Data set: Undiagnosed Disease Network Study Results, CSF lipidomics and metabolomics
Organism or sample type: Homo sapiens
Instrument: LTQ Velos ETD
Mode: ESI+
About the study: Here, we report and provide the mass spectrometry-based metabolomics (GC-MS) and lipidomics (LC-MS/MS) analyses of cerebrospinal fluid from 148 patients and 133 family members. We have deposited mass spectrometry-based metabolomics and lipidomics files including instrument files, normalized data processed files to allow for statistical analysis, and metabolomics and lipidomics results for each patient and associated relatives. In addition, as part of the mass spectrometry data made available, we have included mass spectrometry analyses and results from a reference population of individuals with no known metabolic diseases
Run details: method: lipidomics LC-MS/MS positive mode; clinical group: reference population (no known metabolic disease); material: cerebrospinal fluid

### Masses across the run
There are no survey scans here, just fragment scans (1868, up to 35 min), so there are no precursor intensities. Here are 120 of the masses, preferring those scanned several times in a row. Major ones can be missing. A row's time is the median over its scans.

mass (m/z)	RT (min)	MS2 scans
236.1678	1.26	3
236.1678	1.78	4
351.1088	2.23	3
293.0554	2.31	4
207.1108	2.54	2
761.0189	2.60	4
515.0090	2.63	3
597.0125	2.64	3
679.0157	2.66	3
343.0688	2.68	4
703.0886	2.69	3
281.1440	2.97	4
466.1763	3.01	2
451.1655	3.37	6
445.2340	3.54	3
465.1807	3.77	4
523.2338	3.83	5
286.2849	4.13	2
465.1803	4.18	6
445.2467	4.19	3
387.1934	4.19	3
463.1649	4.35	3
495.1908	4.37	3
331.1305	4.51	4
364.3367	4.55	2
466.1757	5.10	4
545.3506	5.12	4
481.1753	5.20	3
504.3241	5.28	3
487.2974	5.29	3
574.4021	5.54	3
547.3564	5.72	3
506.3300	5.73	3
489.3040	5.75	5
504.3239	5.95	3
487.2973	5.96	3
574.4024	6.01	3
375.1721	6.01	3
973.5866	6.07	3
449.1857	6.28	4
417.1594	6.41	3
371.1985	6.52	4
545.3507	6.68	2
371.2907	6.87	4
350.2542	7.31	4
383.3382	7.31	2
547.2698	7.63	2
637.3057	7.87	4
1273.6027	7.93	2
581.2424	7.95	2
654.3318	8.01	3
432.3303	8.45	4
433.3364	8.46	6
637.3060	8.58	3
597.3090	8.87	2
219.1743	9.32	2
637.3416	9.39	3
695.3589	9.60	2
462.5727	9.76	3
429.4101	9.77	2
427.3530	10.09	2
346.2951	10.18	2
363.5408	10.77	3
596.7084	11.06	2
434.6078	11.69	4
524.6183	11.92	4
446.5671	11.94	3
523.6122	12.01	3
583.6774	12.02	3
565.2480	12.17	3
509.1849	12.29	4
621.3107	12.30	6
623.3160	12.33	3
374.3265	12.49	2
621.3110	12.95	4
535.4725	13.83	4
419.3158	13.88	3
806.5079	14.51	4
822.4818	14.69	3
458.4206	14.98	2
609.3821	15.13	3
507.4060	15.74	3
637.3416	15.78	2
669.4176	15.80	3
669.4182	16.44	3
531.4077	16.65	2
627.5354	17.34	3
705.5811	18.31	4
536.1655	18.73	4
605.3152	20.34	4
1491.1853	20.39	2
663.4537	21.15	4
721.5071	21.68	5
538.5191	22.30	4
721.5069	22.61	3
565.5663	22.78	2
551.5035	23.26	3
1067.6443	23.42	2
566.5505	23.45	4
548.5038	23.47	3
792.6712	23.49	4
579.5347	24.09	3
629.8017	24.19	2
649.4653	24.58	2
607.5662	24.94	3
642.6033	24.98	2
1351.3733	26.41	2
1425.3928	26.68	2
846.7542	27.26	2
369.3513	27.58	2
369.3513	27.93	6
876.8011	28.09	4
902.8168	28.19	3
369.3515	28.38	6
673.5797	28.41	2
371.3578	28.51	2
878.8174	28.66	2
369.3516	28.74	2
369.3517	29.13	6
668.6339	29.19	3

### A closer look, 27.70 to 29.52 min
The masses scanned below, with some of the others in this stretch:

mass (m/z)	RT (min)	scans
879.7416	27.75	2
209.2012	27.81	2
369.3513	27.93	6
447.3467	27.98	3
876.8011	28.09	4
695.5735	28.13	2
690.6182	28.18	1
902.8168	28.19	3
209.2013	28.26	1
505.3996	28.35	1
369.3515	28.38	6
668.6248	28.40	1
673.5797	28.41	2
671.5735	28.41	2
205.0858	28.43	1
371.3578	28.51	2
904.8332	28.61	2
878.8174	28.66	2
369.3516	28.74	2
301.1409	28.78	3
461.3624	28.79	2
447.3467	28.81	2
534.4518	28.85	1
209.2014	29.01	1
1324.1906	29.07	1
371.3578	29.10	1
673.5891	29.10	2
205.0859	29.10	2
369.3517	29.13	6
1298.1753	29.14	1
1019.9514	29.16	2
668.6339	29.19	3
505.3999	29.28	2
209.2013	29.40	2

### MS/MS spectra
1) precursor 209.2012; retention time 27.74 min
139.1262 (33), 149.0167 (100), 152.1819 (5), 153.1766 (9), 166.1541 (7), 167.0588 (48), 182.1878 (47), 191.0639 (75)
Composition C13H25N2+; not identified further. A better scan would help confirm this. Much of the strong signal is not assigned to this ion.

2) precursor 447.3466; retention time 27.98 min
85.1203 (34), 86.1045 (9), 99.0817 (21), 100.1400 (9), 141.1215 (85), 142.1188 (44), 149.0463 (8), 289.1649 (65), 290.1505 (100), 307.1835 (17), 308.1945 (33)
Best ion formula, uncertain: C28H47O4+. Much of the strong signal is not assigned to this ion.

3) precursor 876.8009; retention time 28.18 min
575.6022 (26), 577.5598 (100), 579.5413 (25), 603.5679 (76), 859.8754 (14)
Best ion formula, uncertain: C55H106NO6+. A better scan would help confirm this.

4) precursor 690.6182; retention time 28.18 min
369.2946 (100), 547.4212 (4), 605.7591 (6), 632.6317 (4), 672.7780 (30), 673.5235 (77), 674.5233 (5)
Best ion formula, uncertain: C47H80NO2+. A better scan would help confirm this. Much of the strong signal is not assigned to this ion.

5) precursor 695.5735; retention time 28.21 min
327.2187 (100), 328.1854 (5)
Composition C47H76NaO2+; not identified further. A better scan would help confirm this.

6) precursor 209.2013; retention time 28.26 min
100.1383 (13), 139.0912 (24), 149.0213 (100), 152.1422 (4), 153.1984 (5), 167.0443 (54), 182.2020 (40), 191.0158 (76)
Composition C13H25N2+; not identified further. A better scan would help confirm this. Much of the strong signal is not assigned to this ion.

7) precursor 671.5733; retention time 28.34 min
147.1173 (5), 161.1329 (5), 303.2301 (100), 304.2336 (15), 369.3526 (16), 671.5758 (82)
A weak lead: CE 18:2, C45H76O2, [M+Na]+.
Peaks:
  671.5758 C45H76NaO2+ precursor
  369.3526 C27H45+
  303.2301 C18H32NaO2+
  161.1329 C12H17+
  147.1173 C11H15+

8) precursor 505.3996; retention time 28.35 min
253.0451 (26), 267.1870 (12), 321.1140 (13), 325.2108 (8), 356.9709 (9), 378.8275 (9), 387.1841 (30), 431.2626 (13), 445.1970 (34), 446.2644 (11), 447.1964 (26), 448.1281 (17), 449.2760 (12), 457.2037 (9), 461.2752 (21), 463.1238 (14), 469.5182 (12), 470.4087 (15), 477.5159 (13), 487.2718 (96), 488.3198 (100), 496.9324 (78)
Best ion formula, uncertain: C30H53N2O4+. A better scan would help confirm this. Much of the strong signal is not assigned to this ion.

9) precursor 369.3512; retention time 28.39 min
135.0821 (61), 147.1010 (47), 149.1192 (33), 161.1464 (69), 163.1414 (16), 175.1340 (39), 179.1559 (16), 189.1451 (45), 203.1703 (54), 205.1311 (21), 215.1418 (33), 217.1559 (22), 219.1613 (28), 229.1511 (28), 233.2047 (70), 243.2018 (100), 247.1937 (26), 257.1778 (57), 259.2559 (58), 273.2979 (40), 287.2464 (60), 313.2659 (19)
Composition C27H45+; not identified further. A better scan would help confirm this. Much of the strong signal is not assigned to this ion.

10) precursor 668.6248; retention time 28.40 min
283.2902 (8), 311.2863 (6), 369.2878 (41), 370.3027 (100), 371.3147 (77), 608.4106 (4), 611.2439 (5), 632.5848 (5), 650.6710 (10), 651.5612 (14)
Best ion formula, uncertain: C45H80NO2+. What was isolated is the M+2 isotope of that ion.

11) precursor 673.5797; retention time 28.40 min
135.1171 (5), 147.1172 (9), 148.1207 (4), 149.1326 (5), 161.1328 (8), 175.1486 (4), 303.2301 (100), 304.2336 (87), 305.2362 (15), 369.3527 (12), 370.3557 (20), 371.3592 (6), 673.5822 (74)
Composition C45H76NaO2+; not identified further. What was isolated is the M+2 isotope of that ion.

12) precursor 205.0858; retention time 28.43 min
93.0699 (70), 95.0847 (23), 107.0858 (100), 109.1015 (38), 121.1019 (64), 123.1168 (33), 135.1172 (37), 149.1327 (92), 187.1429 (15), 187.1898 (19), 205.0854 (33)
Composition C12H13O3+; not identified further.

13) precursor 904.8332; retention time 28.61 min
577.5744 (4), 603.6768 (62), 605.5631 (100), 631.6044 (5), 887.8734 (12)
Best ion formula, uncertain: C57H110NO6+. A better scan would help confirm this.

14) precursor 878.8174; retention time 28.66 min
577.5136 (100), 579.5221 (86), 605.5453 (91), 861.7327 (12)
Composition C55H108NO6+; not identified further. A better scan would help confirm this.

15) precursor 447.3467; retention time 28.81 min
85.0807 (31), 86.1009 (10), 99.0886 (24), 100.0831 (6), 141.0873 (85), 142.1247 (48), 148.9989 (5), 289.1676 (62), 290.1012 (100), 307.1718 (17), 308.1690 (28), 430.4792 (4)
Best ion formula, uncertain: C28H47O4+. A better scan would help confirm this. Much of the strong signal is not assigned to this ion.

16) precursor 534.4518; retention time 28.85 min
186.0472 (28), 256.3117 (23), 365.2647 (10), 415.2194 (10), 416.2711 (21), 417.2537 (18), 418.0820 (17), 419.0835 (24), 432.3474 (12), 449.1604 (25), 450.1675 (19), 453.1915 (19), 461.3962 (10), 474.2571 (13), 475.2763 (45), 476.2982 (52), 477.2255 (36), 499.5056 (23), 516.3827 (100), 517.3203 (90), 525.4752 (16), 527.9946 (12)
Best ion formula, uncertain: C33H60NO4+. A better scan would help confirm this.

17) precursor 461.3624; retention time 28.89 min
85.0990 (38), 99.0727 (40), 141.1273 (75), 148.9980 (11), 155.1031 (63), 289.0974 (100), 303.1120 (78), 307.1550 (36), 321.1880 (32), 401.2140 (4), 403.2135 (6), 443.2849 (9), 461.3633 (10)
Best ion formula, uncertain: C29H49O4+. Another ion of the same compound would help confirm this. Much of the strong signal is not assigned to this ion.

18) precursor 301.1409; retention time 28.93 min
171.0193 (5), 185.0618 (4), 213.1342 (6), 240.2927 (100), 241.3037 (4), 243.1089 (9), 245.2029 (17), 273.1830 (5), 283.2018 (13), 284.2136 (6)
Composition C16H22NaO4+; not identified further. Another ion of the same compound would help confirm this.

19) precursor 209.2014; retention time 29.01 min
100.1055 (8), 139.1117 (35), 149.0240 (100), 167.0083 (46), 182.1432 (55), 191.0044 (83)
Composition C13H25N2+; not identified further. A better scan would help confirm this. Much of the strong signal is not assigned to this ion.

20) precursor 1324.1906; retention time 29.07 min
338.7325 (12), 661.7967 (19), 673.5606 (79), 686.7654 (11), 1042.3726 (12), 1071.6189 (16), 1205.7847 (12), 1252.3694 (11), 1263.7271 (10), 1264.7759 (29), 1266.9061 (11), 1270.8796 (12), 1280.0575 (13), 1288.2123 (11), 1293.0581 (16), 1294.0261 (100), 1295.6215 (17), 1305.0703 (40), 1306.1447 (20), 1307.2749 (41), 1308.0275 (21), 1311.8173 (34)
Composition C90H156NaO4+; not identified further. Another ion of the same compound would help confirm this.

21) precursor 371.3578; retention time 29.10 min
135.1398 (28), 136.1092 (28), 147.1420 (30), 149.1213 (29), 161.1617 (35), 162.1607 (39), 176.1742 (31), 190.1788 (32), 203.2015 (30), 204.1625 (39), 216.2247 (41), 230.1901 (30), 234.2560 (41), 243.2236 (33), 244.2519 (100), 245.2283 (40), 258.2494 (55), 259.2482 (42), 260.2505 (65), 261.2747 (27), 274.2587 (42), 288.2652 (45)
Best ion formula, uncertain: C27H45+. What was isolated is the M+2 isotope of that ion.

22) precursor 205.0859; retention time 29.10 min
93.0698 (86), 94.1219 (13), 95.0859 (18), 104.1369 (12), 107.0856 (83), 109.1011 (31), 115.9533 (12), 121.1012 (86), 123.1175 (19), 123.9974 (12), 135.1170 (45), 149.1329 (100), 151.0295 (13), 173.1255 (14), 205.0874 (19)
Composition C12H13O3+; not identified further.

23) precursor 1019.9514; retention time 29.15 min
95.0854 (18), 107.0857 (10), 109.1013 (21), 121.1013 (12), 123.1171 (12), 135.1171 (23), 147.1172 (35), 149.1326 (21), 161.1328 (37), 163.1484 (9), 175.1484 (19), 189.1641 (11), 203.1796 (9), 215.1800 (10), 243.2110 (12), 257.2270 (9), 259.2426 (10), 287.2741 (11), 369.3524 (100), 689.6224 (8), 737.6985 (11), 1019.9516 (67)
By mass alone: 163.1484 C12H19+, 161.1328 C12H17+, 149.1326 C11H17+, 147.1172 C11H15+, 135.1171 C10H15+, 123.1171 C9H15+, 121.1013 C9H13+, 109.1013 C8H13+, 107.0857 C8H11+, 95.0854 C7H11+.

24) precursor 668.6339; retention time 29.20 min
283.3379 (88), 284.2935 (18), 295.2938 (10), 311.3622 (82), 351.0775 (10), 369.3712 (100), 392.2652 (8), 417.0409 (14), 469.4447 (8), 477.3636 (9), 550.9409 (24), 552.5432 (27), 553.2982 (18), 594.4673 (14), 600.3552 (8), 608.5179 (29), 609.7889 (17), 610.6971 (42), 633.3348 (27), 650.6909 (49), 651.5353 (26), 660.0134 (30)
Best ion formula, uncertain: C45H82NO2+. A better scan would help confirm this.

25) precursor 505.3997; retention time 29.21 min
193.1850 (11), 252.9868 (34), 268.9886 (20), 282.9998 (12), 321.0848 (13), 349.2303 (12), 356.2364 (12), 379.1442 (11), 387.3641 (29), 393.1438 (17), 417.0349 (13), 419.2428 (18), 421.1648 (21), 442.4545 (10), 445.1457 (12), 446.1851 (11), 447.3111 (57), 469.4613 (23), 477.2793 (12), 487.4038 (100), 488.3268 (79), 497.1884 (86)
Best ion formula, uncertain: C30H53N2O4+. A better scan would help confirm this. Much of the strong signal is not assigned to this ion.

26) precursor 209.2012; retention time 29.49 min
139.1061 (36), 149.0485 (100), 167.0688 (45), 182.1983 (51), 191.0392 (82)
Composition C13H25N2+; not identified further. A better scan would help confirm this. Much of the strong signal is not assigned to this ion.

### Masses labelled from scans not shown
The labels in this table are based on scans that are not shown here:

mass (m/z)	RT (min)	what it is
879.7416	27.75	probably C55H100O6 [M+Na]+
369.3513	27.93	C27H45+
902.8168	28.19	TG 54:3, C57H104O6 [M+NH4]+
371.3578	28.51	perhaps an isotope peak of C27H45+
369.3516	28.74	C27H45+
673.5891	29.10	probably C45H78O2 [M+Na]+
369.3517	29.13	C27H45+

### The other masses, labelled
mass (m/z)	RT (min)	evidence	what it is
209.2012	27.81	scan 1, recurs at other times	probably C13H25N2+ (the spectrum may be mixed) (perhaps background, or a peak's tail)
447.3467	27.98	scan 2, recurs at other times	tentatively C28H47O4+ (the spectrum may be mixed) (perhaps background, or a peak's tail)
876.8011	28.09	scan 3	tentatively C55H106NO6+
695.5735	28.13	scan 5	probably C47H76NaO2+
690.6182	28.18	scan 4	tentatively C47H80NO2+ (the spectrum may be mixed)
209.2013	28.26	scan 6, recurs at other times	probably C13H25N2+ (the spectrum may be mixed) (perhaps background, or a peak's tail)
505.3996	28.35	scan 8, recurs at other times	tentatively C30H53N2O4+ (the spectrum may be mixed) (perhaps background, or a peak's tail)
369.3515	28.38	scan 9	probably C27H45+ (the spectrum may be mixed)
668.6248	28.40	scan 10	perhaps an isotope peak of C45H80NO2+
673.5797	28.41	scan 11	perhaps an isotope peak of C45H76NaO2+
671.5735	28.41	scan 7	tentatively CE 18:2, C45H76O2 [M+Na]+
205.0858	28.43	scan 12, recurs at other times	probably C12H13O3+ (perhaps background, or a peak's tail)
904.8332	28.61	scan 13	tentatively C57H110NO6+
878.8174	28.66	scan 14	probably C55H108NO6+
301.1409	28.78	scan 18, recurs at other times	probably C16H22NaO4+ (perhaps background, or a peak's tail)
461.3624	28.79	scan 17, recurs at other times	tentatively C29H49O4+ (the spectrum may be mixed) (perhaps background, or a peak's tail)
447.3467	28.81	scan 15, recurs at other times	tentatively C28H47O4+ (the spectrum may be mixed) (perhaps background, or a peak's tail)
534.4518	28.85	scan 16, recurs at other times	tentatively C33H60NO4+ (perhaps background, or a peak's tail)
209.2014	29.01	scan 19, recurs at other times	probably C13H25N2+ (the spectrum may be mixed) (perhaps background, or a peak's tail)
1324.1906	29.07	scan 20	probably C90H156NaO4+
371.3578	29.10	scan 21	perhaps an isotope peak of C27H45+
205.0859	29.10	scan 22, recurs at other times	probably C12H13O3+ (perhaps background, or a peak's tail)
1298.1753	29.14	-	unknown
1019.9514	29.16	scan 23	unknown
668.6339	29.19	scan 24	tentatively C45H82NO2+
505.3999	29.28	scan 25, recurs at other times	tentatively C30H53N2O4+ (the spectrum may be mixed) (perhaps background, or a peak's tail)
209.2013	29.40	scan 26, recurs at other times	probably C13H25N2+ (the spectrum may be mixed) (perhaps background, or a peak's tail)